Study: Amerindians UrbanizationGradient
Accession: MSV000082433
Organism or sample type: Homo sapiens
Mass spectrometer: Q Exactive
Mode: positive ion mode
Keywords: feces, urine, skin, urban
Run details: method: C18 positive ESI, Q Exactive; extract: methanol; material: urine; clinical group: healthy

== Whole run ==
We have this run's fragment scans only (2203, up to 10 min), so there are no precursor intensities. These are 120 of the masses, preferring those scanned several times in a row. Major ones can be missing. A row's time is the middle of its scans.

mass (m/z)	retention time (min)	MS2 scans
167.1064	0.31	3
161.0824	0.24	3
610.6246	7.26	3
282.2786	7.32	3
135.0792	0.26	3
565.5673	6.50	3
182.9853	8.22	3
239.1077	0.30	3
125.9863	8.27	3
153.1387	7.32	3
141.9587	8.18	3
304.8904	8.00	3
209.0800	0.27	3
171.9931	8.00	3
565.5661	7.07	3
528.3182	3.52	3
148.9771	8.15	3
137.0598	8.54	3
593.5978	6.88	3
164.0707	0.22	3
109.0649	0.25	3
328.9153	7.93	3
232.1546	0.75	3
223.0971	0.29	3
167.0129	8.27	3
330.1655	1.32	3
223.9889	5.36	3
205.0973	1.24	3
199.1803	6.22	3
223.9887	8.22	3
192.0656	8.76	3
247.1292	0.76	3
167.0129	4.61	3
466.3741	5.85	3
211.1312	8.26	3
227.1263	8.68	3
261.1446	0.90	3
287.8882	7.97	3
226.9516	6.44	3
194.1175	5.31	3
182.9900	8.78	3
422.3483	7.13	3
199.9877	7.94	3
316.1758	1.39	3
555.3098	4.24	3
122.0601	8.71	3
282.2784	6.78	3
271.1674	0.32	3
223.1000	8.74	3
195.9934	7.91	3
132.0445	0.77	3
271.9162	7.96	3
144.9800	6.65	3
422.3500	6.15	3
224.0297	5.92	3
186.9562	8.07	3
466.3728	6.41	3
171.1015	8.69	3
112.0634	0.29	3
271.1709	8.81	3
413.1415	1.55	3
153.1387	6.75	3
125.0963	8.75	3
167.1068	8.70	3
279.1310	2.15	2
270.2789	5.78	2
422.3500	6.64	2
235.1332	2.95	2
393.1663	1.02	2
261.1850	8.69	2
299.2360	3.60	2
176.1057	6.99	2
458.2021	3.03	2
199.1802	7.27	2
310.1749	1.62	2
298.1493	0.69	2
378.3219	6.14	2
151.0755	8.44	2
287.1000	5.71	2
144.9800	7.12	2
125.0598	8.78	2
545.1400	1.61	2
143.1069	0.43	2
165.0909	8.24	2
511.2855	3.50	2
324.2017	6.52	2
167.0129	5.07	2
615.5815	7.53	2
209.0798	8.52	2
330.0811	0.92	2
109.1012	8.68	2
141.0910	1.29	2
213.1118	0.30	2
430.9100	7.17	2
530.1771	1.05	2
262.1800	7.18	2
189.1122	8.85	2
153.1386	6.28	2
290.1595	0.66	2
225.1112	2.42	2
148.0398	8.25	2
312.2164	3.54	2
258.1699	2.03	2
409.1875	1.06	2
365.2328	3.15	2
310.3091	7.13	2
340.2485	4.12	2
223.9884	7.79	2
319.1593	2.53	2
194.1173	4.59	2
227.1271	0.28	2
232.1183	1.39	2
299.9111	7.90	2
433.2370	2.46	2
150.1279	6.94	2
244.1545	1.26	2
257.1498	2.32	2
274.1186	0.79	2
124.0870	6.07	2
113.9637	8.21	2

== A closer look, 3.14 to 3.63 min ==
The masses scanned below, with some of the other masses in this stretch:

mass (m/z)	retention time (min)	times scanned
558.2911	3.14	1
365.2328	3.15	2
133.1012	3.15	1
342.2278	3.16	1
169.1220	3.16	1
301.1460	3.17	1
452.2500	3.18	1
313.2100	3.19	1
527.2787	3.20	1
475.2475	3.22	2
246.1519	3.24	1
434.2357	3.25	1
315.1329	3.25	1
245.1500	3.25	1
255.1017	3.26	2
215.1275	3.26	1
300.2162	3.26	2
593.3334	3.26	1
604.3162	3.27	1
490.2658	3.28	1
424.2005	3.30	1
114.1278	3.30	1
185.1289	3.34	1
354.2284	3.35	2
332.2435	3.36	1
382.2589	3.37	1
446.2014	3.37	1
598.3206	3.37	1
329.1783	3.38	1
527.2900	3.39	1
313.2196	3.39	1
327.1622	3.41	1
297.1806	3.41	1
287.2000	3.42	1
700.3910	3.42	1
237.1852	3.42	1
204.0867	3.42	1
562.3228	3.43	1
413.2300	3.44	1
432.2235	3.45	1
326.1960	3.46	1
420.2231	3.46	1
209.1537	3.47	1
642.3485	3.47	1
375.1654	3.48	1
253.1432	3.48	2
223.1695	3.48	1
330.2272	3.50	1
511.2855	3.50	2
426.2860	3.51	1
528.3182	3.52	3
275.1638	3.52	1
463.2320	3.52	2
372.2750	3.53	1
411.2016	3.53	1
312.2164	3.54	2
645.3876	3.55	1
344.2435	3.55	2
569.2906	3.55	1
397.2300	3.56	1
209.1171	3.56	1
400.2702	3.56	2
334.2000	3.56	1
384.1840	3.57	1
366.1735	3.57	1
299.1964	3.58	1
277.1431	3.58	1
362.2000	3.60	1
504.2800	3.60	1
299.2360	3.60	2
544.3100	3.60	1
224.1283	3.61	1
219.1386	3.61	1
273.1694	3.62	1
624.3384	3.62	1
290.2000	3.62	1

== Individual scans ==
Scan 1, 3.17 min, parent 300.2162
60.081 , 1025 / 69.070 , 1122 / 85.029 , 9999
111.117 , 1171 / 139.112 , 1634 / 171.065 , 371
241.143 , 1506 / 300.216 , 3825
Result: Lipid: CAR 9:1 (C16H29NO4, [M+H]+).
Peaks:
- 60.081: C3H10N+
- 69.070: C5H9+
- 85.029: C4H5O2+
- 111.117: C8H15+
- 139.112: C9H15O+
- 241.143: C13H21O4+ (C3H9N lost)
- 300.216: C16H30NO4+ precursor

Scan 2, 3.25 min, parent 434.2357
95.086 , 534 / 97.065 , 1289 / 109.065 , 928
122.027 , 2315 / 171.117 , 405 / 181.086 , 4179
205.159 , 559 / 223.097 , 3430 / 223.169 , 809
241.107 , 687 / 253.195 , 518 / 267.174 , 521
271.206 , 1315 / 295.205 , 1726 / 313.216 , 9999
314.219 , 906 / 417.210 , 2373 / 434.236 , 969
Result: Ion formula C24H36NO4S+; adduct and structure open. Class: Steroids and steroid derivatives.
Peaks:
- 95.086: C7H11+
- 97.065: C6H9O+
- 109.065: C7H9O+
- 122.027: C3H8NO2S+
- 171.117: C13H15+
- 181.086: C10H13O3+
- 205.159: C14H21O+
- 223.097: C12H15O4+
- 223.169: C14H23O2+
- 253.195: C19H25+
- 267.174: C19H23O+
- 271.206: C19H27O+
- 295.205: C21H27O+
- 313.216: C21H29O2+
- 417.210: C24H33O4S+ (NH3 lost)
- 434.236: C24H36NO4S+ precursor

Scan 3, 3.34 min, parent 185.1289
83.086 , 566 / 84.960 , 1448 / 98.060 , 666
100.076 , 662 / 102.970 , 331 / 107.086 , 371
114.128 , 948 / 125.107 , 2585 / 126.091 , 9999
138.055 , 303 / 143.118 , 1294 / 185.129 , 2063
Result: C9H17N2O2+; most likely C9H16N2O2 as [M+H]+. No structure assigned.
Peaks:
- 83.086: C6H11+
- 98.060: C5H8NO+ (C4H9NO lost)
- 100.076: C5H10NO+ (C4H7NO lost)
- 114.128: C7H16N+ (C2HNO2 lost)
- 125.107: C7H13N2+ (C2H4O2 lost)
- 126.091: C7H12NO+ (C2H5NO lost)
- 143.118: C7H15N2O+ (C2H2O lost)
- 185.129: C9H17N2O2+ precursor
Candidates for C9H16N2O2 [M+H]+, with the chance of each:
- 0.35 N-[3-(2-oxopyrrolidin-1-yl)propyl]acetamide, CC(=O)NCCCN1CCCC1=O
- 0.65 not listed

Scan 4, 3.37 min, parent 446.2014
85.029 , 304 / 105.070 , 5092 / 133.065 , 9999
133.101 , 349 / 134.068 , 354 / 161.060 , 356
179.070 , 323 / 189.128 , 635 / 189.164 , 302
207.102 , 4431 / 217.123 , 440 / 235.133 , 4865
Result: Tentative composition C20H32NO10+. This scan alone may not settle the call.
Peaks:
- 105.070: C8H9+
- 133.065: C9H9O+
- 189.128: C13H17O+
- 207.102: C12H15O3+
- 217.123: C14H17O2+
- 235.133: C14H19O3+

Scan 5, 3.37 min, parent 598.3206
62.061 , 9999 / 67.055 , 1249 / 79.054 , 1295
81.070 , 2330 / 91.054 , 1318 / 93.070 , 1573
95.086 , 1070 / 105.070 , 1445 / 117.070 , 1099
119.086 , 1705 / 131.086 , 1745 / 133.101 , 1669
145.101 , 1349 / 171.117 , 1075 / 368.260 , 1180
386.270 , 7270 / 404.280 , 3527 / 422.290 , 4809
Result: Losses from the precursor: C6H8O6 to 422.290. Low-mass fragments fit 171.117 C13H15+, 145.101 C11H13+, 133.101 C10H13+, 131.086 C10H11+, 119.086 C9H11+, 117.070 C9H9+, 105.070 C8H9+, 95.086 C7H11+, 93.070 C7H9+, 91.054 C7H7+, 81.070 C6H9+, 79.054 C6H7+, 67.055 C5H7+, 62.061 C2H8NO+. Formula candidates: C30H48NO11+, score 0.30. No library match.

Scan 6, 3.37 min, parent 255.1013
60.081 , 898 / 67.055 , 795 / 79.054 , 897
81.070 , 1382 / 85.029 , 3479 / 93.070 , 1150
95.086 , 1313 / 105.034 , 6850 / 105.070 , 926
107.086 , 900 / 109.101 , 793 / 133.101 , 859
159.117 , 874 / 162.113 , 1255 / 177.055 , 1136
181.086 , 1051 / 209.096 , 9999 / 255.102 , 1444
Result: Ion formula C16H15O3+; adduct and structure open. Class: Benzene and substituted derivatives. Possibly formed in the source.
Peaks:
- 67.055: C5H7+
- 79.054: C6H7+
- 81.070: C6H9+
- 85.029: C4H5O2+
- 93.070: C7H9+
- 105.034: C7H5O+
- 105.070: C8H9+
- 107.086: C8H11+
- 177.055: C10H9O3+ (C6H6 lost)
- 209.096: C15H13O+ (CH2O2 lost)
- 255.102: C16H15O3+ precursor

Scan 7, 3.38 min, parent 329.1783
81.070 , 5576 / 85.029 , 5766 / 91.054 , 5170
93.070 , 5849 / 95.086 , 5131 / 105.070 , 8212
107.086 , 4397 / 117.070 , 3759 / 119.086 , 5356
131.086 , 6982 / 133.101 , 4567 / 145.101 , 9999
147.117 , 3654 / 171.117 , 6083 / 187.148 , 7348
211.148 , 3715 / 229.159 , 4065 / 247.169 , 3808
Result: Formula candidates: C17H29O4S+, score 0.85. Under C17H29O4S+: fragment formulas: 247.169 C16H23O2+, 229.159 C16H21O+, 211.148 C16H19+, 187.148 C14H19+, 171.117 C13H15+, 147.117 C11H15+, 145.101 C11H13+, 133.101 C10H13+, 131.086 C10H11+, 119.086 C9H11+, 117.070 C9H9+, 107.086 C8H11+, 105.070 C8H9+, 95.086 C7H11+, 93.070 C7H9+, 91.054 C7H7+, 85.029 C4H5O2+, 81.070 C6H9+. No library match.

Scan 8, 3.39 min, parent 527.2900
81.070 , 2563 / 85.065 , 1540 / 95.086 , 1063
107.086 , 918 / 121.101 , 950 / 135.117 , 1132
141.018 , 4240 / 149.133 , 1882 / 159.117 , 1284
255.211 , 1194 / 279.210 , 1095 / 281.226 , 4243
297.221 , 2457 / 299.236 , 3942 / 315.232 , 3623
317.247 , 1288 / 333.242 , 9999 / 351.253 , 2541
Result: Low-mass fragments fit 159.117 C12H15+, 149.133 C11H17+, 135.117 C10H15+, 121.101 C9H13+, 107.086 C8H11+, 95.086 C7H11+, 85.065 C5H9O+, 81.070 C6H9+. Formula candidates: C33H39N2O4+, score 0.21. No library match.

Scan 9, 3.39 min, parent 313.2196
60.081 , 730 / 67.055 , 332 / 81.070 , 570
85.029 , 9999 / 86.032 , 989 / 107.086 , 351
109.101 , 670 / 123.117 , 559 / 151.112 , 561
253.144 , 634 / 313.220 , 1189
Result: Low-mass fragments fit 151.112 C10H15O+, 123.117 C9H15+, 109.101 C8H13+, 85.029 C4H5O2+, 81.070 C6H9+, 60.081 C3H10N+. Possible markers: 85.029 (the acylcarnitine marker). No confident formula. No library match.

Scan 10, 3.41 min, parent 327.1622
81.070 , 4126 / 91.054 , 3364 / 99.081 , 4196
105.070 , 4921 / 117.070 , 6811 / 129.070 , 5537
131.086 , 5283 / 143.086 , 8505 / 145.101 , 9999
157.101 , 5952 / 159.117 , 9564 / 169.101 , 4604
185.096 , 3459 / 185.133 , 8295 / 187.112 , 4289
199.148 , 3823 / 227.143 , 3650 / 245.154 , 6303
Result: Tentative composition C17H27O4S+. This ion alone may not settle the call.
Peaks:
- 81.070: C6H9+
- 91.054: C7H7+
- 99.081: C6H11O+
- 105.070: C8H9+
- 117.070: C9H9+
- 129.070: C10H9+
- 131.086: C10H11+
- 143.086: C11H11+
- 145.101: C11H13+
- 157.101: C12H13+
- 159.117: C12H15+
- 169.101: C13H13+
- 185.133: C14H17+
- 187.112: C13H15O+
- 199.148: C15H19+
- 227.143: C16H19O+
- 245.154: C16H21O2+

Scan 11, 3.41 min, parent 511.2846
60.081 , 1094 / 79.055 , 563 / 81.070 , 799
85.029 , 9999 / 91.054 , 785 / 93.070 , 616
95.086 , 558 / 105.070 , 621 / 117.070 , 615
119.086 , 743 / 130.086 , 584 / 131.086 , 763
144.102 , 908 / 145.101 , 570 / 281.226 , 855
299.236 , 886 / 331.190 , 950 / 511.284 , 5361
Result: Low-mass fragments fit 145.101 C11H13+, 144.102 C7H14NO2+, 131.086 C10H11+, 130.086 C6H12NO2+, 119.086 C9H11+, 117.070 C9H9+, 105.070 C8H9+, 95.086 C7H11+, 93.070 C7H9+, 91.054 C7H7+, 85.029 C4H5O2+, 81.070 C6H9+, 79.055 C6H7+, 60.081 C3H10N+. Possible markers: 85.029 (the acylcarnitine marker). Formula candidates: C22H43N2O11+, score 0.14. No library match.

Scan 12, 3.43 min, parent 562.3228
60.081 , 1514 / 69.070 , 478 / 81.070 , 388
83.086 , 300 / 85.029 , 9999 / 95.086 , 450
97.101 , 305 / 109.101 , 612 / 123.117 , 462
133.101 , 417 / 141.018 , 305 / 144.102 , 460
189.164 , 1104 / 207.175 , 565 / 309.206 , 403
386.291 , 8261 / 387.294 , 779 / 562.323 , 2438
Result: C27H48NO11+; most likely C27H47NO11 as [M+H]+. No structure assigned.
Peaks:
- 60.081: C3H10N+
- 69.070: C5H9+
- 85.029: C4H5O2+
- 95.086: C7H11+
- 109.101: C8H13+
- 123.117: C9H15+
- 133.101: C10H13+
- 144.102: C7H14NO2+
- 189.164: C14H21+
- 207.175: C14H23O+
- 309.206: C18H29O4+
- 386.291: C21H40NO5+
- 562.323: C27H48NO11+ precursor

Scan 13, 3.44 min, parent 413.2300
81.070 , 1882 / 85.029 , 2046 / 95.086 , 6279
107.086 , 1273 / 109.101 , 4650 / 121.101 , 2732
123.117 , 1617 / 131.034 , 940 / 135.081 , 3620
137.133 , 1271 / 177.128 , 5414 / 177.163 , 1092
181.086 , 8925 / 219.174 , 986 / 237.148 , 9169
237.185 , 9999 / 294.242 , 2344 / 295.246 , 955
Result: Tentative composition C23H34NaO5+.
Peaks:
- 81.070: C6H9+
- 85.029: C4H5O2+
- 95.086: C7H11+
- 107.086: C8H11+
- 109.101: C8H13+
- 121.101: C9H13+
- 123.117: C9H15+
- 131.034: C5H7O4+
- 135.081: C9H11O+
- 137.133: C10H17+
- 177.128: C12H17O+
- 177.163: C13H21+
- 181.086: C10H13O3+
- 219.174: C15H23O+
- 237.148: C14H21O3+
- 237.185: C15H25O2+

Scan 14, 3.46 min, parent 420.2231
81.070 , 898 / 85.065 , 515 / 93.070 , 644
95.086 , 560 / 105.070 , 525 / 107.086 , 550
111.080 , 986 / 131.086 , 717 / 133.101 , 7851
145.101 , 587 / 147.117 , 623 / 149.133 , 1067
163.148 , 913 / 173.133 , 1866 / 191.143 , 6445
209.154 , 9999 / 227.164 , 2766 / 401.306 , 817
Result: C19H34NO9+; most likely C19H30O9 as [M+NH4]+. No structure assigned.
Peaks:
- 81.070: C6H9+
- 85.065: C5H9O+
- 93.070: C7H9+
- 95.086: C7H11+
- 105.070: C8H9+
- 107.086: C8H11+
- 111.080: C7H11O+
- 131.086: C10H11+
- 133.101: C10H13+
- 145.101: C11H13+
- 147.117: C11H15+
- 149.133: C11H17+
- 163.148: C12H19+
- 173.133: C13H17+
- 191.143: C13H19O+
- 209.154: C13H21O2+
- 227.164: C13H23O3+

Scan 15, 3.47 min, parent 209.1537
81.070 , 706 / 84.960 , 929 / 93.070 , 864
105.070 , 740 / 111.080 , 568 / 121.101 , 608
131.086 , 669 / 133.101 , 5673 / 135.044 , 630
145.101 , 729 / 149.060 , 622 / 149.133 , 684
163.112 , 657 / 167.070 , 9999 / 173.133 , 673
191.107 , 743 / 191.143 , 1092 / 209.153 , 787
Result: C13H21O2+; most likely C13H20O2 as [M+H]+. No structure assigned. Some main peaks are unassigned, so the spectrum may be mixed.

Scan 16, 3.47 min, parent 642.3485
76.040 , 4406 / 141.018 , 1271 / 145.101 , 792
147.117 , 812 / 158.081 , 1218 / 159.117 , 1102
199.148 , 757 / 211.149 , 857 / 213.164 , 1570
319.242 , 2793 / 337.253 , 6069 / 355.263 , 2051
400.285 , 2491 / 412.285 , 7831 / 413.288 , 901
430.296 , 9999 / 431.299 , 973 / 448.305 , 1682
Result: [M+H]+ of C32H51NO12; a weak lead is CC(CCC(=O)NCC(=O)O)C1CCC2C3C(O)CC4CC(OC5OC(C(=O)O)C(O)C(O)C5O)CCC4(C)C3CC(O)C12C or something close to it. Class: Steroids and steroid derivatives.
Peaks:
- 76.040: C2H6NO2+
- 141.018: C6H5O4+
- 145.101: C11H13+
- 147.117: C11H15+
- 158.081: C7H12NO3+
- 159.117: C12H15+
- 199.148: C15H19+
- 211.149: C16H19+
- 213.164: C16H21+
- 319.242: C24H31+
- 337.253: C24H33O+
- 355.263: C24H35O2+
- 400.285: C25H38NO3+
- 412.285: C26H38NO3+
- 430.296: C26H40NO4+
- 448.305: C26H42NO5+
Candidates for C32H51NO12 [M+H]+, with the chance of each:
- 0.09 CC(CCC(=O)NCC(=O)O)C1CCC2C3C(O)CC4CC(OC5OC(C(=O)O)C(O)C(O)C5O)CCC4(C)C3CC(O)C12C
- 0.04 CC(CCC(=O)NCC(=O)O)C1CCC2C3CCC4CC(OC5OC(C(=O)O)C(O)C(O)C5O)CC(O)C4(C)C3CC(O)C12C
- 0.03 CC(CCC(=O)NCC(=O)O)C1CCC2C3C(O)CC4CC(O)CCC4(C)C3CC(OC3OC(C(=O)O)C(O)C(O)C3O)C12C (in silico)
- 0.84 not listed

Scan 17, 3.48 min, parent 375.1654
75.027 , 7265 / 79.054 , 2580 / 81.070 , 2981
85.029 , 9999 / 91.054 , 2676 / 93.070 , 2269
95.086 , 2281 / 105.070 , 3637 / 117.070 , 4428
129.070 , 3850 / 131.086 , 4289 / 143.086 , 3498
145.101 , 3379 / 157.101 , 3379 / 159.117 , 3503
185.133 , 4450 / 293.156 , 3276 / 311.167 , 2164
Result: C17H27O9+; most likely C17H26O9 as [M+H]+. No structure assigned. This scan alone may not settle the call.
Peaks:
- 79.054: C6H7+
- 81.070: C6H9+
- 85.029: C4H5O2+
- 91.054: C7H7+
- 93.070: C7H9+
- 95.086: C7H11+
- 105.070: C8H9+
- 117.070: C9H9+
- 129.070: C10H9+
- 131.086: C10H11+
- 143.086: C11H11+
- 145.101: C11H13+
- 157.101: C12H13+
- 159.117: C12H15+
- 185.133: C14H17+
Candidates for C17H26O9 [M+H]+, with the chance of each:
- 0.10 COC(=O)C1C(C=C(C)COC2OC(C(=O)O)C(O)C(O)C2O)C1(C)C
- 0.90 not listed

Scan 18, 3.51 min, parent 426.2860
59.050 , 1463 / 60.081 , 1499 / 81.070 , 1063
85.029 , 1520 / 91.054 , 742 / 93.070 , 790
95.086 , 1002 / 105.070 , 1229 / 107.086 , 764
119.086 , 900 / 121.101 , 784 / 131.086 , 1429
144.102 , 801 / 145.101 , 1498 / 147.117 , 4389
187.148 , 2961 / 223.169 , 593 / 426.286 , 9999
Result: Probably CAR 16:3;O2, C23H39NO6, as [M+H]+.
Peaks:
- 59.050: C3H7O+
- 60.081: C3H10N+
- 81.070: C6H9+
- 85.029: C4H5O2+
- 91.054: C7H7+
- 93.070: C7H9+
- 95.086: C7H11+
- 105.070: C8H9+
- 107.086: C8H11+
- 119.086: C9H11+
- 121.101: C9H13+
- 131.086: C10H11+
- 144.102: C7H14NO2+
- 145.101: C11H13+
- 147.117: C11H15+
- 187.148: C14H19+
- 223.169: C14H23O2+
- 426.286: C23H40NO6+ precursor

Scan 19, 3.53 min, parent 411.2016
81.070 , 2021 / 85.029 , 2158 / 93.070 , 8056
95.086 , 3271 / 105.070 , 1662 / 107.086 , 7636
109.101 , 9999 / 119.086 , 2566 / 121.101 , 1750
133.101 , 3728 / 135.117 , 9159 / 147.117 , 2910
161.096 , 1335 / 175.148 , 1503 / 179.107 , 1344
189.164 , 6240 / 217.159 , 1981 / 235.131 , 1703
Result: Tentative composition C21H31O8+.
Peaks:
- 81.070: C6H9+
- 85.029: C4H5O2+
- 93.070: C7H9+
- 95.086: C7H11+
- 105.070: C8H9+
- 107.086: C8H11+
- 109.101: C8H13+
- 119.086: C9H11+
- 121.101: C9H13+
- 133.101: C10H13+
- 135.117: C10H15+
- 147.117: C11H15+
- 161.096: C11H13O+
- 175.148: C13H19+
- 179.107: C11H15O2+
- 189.164: C14H21+
- 217.159: C15H21O+

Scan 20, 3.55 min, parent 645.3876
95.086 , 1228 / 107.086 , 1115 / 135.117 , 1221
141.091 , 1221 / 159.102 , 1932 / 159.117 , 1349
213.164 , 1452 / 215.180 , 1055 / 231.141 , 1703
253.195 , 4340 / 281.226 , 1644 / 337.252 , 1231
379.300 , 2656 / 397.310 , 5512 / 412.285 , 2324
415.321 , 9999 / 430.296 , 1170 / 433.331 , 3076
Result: Tentative composition C33H57O12+.
Peaks:
- 95.086: C7H11+
- 107.086: C8H11+
- 135.117: C10H15+
- 141.091: C8H13O2+
- 159.102: C8H15O3+
- 159.117: C12H15+
- 213.164: C16H21+
- 215.180: C16H23+
- 253.195: C19H25+
- 281.226: C21H29+
- 337.252: C24H33O+
- 415.321: C27H43O3+
- 433.331: C27H45O4+

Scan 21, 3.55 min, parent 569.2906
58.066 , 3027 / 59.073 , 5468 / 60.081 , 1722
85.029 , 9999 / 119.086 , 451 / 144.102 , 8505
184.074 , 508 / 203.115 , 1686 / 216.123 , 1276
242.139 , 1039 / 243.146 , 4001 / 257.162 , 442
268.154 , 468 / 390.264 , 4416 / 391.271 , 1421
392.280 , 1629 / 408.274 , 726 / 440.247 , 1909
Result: Losses from the precursor: C5H7NO3 to 440.247. Low-mass fragments fit 144.102 C7H14NO2+, 85.029 C4H5O2+, 60.081 C3H10N+, 58.066 C3H8N+. Possible markers: 85.029 (the acylcarnitine marker). No confident formula. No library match.

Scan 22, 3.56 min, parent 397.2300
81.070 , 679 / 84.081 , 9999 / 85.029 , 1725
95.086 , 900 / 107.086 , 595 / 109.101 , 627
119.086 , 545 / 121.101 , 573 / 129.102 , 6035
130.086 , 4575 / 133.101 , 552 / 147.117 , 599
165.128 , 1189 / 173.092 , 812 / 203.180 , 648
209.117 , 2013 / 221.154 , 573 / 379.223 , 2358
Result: C20H33N2O6+; most likely C20H32N2O6 as [M+H]+. No structure assigned.
Peaks:
- 81.070: C6H9+
- 84.081: C5H10N+
- 85.029: C4H5O2+
- 95.086: C7H11+
- 107.086: C8H11+
- 109.101: C8H13+
- 119.086: C9H11+
- 121.101: C9H13+
- 129.102: C6H13N2O+
- 130.086: C6H12NO2+
- 133.101: C10H13+
- 147.117: C11H15+
- 165.128: C11H17O+
- 173.092: C7H13N2O3+
- 203.180: C15H23+
- 209.117: C12H17O3+
- 221.154: C14H21O2+
- 379.223: C20H31N2O5+ (H2O lost)

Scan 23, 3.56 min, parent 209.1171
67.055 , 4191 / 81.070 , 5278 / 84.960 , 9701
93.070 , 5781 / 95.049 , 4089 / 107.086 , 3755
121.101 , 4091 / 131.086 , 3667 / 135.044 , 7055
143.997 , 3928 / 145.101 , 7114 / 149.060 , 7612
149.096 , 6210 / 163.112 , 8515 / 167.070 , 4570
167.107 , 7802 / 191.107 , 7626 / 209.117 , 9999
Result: Ion formula C12H17O3+; adduct and structure open.
Peaks:
- 67.055: C5H7+
- 81.070: C6H9+
- 93.070: C7H9+
- 95.049: C6H7O+
- 107.086: C8H11+
- 121.101: C9H13+ (C3H4O3 lost)
- 131.086: C10H11+ (C2H6O3 lost)
- 135.044: C8H7O2+ (C4H10O lost)
- 145.101: C11H13+ (CH2O2 + H2O lost)
- 149.060: C9H9O2+ (C3H8O lost)
- 149.096: C10H13O+ (C2H4O2 lost)
- 163.112: C11H15O+ (CH2O2 lost)
- 167.070: C9H11O3+ (C3H6 lost)
- 167.107: C10H15O2+ (C2H2O lost)
- 191.107: C12H15O2+ (H2O lost)
- 209.117: C12H17O3+ precursor

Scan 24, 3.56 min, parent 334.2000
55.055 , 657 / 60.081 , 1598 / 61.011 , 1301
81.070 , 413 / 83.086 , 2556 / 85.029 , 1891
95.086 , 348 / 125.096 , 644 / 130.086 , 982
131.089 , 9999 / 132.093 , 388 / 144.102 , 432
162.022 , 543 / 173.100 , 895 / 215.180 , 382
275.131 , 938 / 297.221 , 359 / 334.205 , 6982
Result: Low-mass fragments fit 130.086 C6H12NO2+, 125.096 C8H13O+, 85.029 C4H5O2+, 83.086 C6H11+, 60.081 C3H10N+, 55.055 C4H7+. Possible markers: 85.029 (the acylcarnitine marker). No confident formula. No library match.

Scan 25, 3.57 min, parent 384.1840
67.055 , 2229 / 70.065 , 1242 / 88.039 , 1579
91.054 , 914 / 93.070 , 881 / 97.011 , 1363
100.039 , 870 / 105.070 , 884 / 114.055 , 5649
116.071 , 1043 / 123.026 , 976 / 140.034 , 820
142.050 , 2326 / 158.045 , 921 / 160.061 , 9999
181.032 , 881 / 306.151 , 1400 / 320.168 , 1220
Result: Tentative composition C19H30NO5S+. This ion alone may not settle the call.
Peaks:
- 67.055: C5H7+
- 70.065: C4H8N+
- 88.039: C3H6NO2+
- 91.054: C7H7+
- 93.070: C7H9+
- 97.011: C5H5S+
- 100.039: C4H6NO2+
- 105.070: C8H9+
- 114.055: C5H8NO2+
- 116.071: C5H10NO2+
- 123.026: C7H7S+
- 140.034: C6H6NO3+
- 142.050: C6H8NO3+
- 158.045: C6H8NO4+
- 160.061: C6H10NO4+
- 181.032: C9H9O2S+
- 306.151: C17H24NO2S+ (C2H6O3 lost)
- 320.168: C18H26NO2S+ (CH2O2 + H2O lost)

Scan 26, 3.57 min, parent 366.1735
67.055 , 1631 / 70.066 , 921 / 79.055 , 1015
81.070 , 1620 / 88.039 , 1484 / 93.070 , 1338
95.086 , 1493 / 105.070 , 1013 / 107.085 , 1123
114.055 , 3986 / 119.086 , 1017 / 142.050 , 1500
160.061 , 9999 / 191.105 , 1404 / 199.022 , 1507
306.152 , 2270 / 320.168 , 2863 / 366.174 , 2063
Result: C19H28NO4S+; most likely C19H27NO4S as [M+H]+. No structure assigned.
Peaks:
- 67.055: C5H7+
- 70.066: C4H8N+
- 79.055: C6H7+
- 81.070: C6H9+
- 88.039: C3H6NO2+
- 93.070: C7H9+
- 95.086: C7H11+
- 105.070: C8H9+
- 107.085: C8H11+
- 114.055: C5H8NO2+
- 119.086: C9H11+
- 142.050: C6H8NO3+
- 160.061: C6H10NO4+
- 199.022: C12H7OS+
- 306.152: C17H24NO2S+ (C2H4O2 lost)
- 320.168: C18H26NO2S+ (CH2O2 lost)
- 366.174: C19H28NO4S+ precursor

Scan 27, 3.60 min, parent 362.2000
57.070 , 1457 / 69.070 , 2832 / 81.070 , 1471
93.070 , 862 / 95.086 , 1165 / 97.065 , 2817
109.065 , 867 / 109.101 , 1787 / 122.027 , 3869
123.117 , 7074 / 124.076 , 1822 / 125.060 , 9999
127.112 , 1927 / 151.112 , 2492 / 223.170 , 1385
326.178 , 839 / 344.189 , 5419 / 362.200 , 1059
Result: Tentative composition C17H32NO5S+.
Peaks:
- 57.070: C4H9+
- 69.070: C5H9+
- 81.070: C6H9+
- 93.070: C7H9+
- 95.086: C7H11+
- 97.065: C6H9O+
- 109.065: C7H9O+
- 109.101: C8H13+
- 122.027: C3H8NO2S+
- 123.117: C9H15+
- 124.076: C7H10NO+
- 125.060: C7H9O2+
- 127.112: C8H15O+
- 151.112: C10H15O+
- 223.170: C14H23O2+
- 326.178: C17H28NO3S+ (2 H2O lost)
- 344.189: C17H30NO4S+ (H2O lost)
- 362.200: C17H32NO5S+ precursor

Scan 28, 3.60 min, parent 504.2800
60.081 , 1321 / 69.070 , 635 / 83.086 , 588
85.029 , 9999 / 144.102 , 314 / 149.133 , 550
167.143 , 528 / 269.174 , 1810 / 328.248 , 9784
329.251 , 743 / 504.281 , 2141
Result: Tentative composition C24H42NO10+. This scan alone may not settle the call.
Peaks:
- 60.081: C3H10N+
- 69.070: C5H9+
- 83.086: C6H11+
- 85.029: C4H5O2+
- 149.133: C11H17+
- 167.143: C11H19O+
- 269.174: C15H25O4+
- 328.248: C18H34NO4+
- 504.281: C24H42NO10+ precursor

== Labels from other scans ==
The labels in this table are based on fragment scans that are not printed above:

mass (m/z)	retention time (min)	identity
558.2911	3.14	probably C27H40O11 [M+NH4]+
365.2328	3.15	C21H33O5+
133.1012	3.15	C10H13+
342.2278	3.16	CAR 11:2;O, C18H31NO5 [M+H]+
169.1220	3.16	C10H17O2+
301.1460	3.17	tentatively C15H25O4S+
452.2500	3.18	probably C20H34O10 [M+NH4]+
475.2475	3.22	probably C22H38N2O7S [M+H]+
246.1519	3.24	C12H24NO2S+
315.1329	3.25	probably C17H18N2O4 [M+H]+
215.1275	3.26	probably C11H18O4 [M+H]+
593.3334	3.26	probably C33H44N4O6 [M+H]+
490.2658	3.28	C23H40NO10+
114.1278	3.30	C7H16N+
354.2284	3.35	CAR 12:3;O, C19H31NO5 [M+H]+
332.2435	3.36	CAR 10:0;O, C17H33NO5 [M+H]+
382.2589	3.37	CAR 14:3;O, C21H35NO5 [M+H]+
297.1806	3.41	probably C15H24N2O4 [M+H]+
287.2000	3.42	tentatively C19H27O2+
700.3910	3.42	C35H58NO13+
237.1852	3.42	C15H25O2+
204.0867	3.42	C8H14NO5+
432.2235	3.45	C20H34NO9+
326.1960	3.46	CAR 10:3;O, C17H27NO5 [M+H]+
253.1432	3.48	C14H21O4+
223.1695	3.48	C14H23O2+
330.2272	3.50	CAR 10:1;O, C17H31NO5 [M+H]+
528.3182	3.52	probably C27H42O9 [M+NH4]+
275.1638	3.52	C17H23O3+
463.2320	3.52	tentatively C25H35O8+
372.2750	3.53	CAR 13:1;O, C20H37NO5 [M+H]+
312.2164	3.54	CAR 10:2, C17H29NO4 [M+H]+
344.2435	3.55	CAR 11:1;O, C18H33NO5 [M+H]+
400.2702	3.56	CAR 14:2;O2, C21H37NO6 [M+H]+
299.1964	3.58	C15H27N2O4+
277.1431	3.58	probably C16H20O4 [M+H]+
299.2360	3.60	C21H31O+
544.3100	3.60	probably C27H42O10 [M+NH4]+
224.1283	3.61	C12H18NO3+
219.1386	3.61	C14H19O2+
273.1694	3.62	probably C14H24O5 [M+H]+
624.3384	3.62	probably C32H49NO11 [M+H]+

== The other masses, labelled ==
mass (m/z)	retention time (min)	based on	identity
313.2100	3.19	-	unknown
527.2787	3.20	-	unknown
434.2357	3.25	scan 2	C24H36NO4S+
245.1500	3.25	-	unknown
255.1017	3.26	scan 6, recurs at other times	C16H15O3+ (perhaps background, or a peak's tail)
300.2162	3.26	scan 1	CAR 9:1, C16H29NO4 [M+H]+
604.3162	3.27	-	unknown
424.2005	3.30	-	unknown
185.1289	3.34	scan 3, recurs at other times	probably C9H16N2O2 [M+H]+ (perhaps background, or a peak's tail)
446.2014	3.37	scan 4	tentatively C20H32NO10+
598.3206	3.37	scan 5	unknown
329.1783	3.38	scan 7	unknown
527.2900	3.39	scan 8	unknown
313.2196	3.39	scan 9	unknown
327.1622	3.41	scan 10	tentatively C17H27O4S+
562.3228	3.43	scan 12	probably C27H47NO11 [M+H]+
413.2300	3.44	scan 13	tentatively C23H34NaO5+
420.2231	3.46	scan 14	probably C19H30O9 [M+NH4]+
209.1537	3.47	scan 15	probably C13H20O2 [M+H]+ (the spectrum may be mixed)
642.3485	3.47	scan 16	tentatively CC(CCC(=O)NCC(=O)O)C1CCC2C3C(O)CC4CC(OC5OC(C(=O)O)C(O)C(O)C5O)CCC4(C)C3CC(O)C12C or an isomer, C32H51NO12 [M+H]+
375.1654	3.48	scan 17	probably C17H26O9 [M+H]+
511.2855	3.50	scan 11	unknown
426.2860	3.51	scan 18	likely CAR 16:3;O2, C23H39NO6 [M+H]+
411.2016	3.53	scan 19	tentatively C21H31O8+
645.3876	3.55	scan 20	tentatively C33H57O12+
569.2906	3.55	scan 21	unknown
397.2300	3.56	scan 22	probably C20H32N2O6 [M+H]+
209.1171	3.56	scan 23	C12H17O3+
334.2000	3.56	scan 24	unknown
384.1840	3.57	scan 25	tentatively C19H30NO5S+
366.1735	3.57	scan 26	probably C19H27NO4S [M+H]+
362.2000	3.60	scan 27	tentatively C17H32NO5S+
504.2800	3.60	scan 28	tentatively C24H42NO10+
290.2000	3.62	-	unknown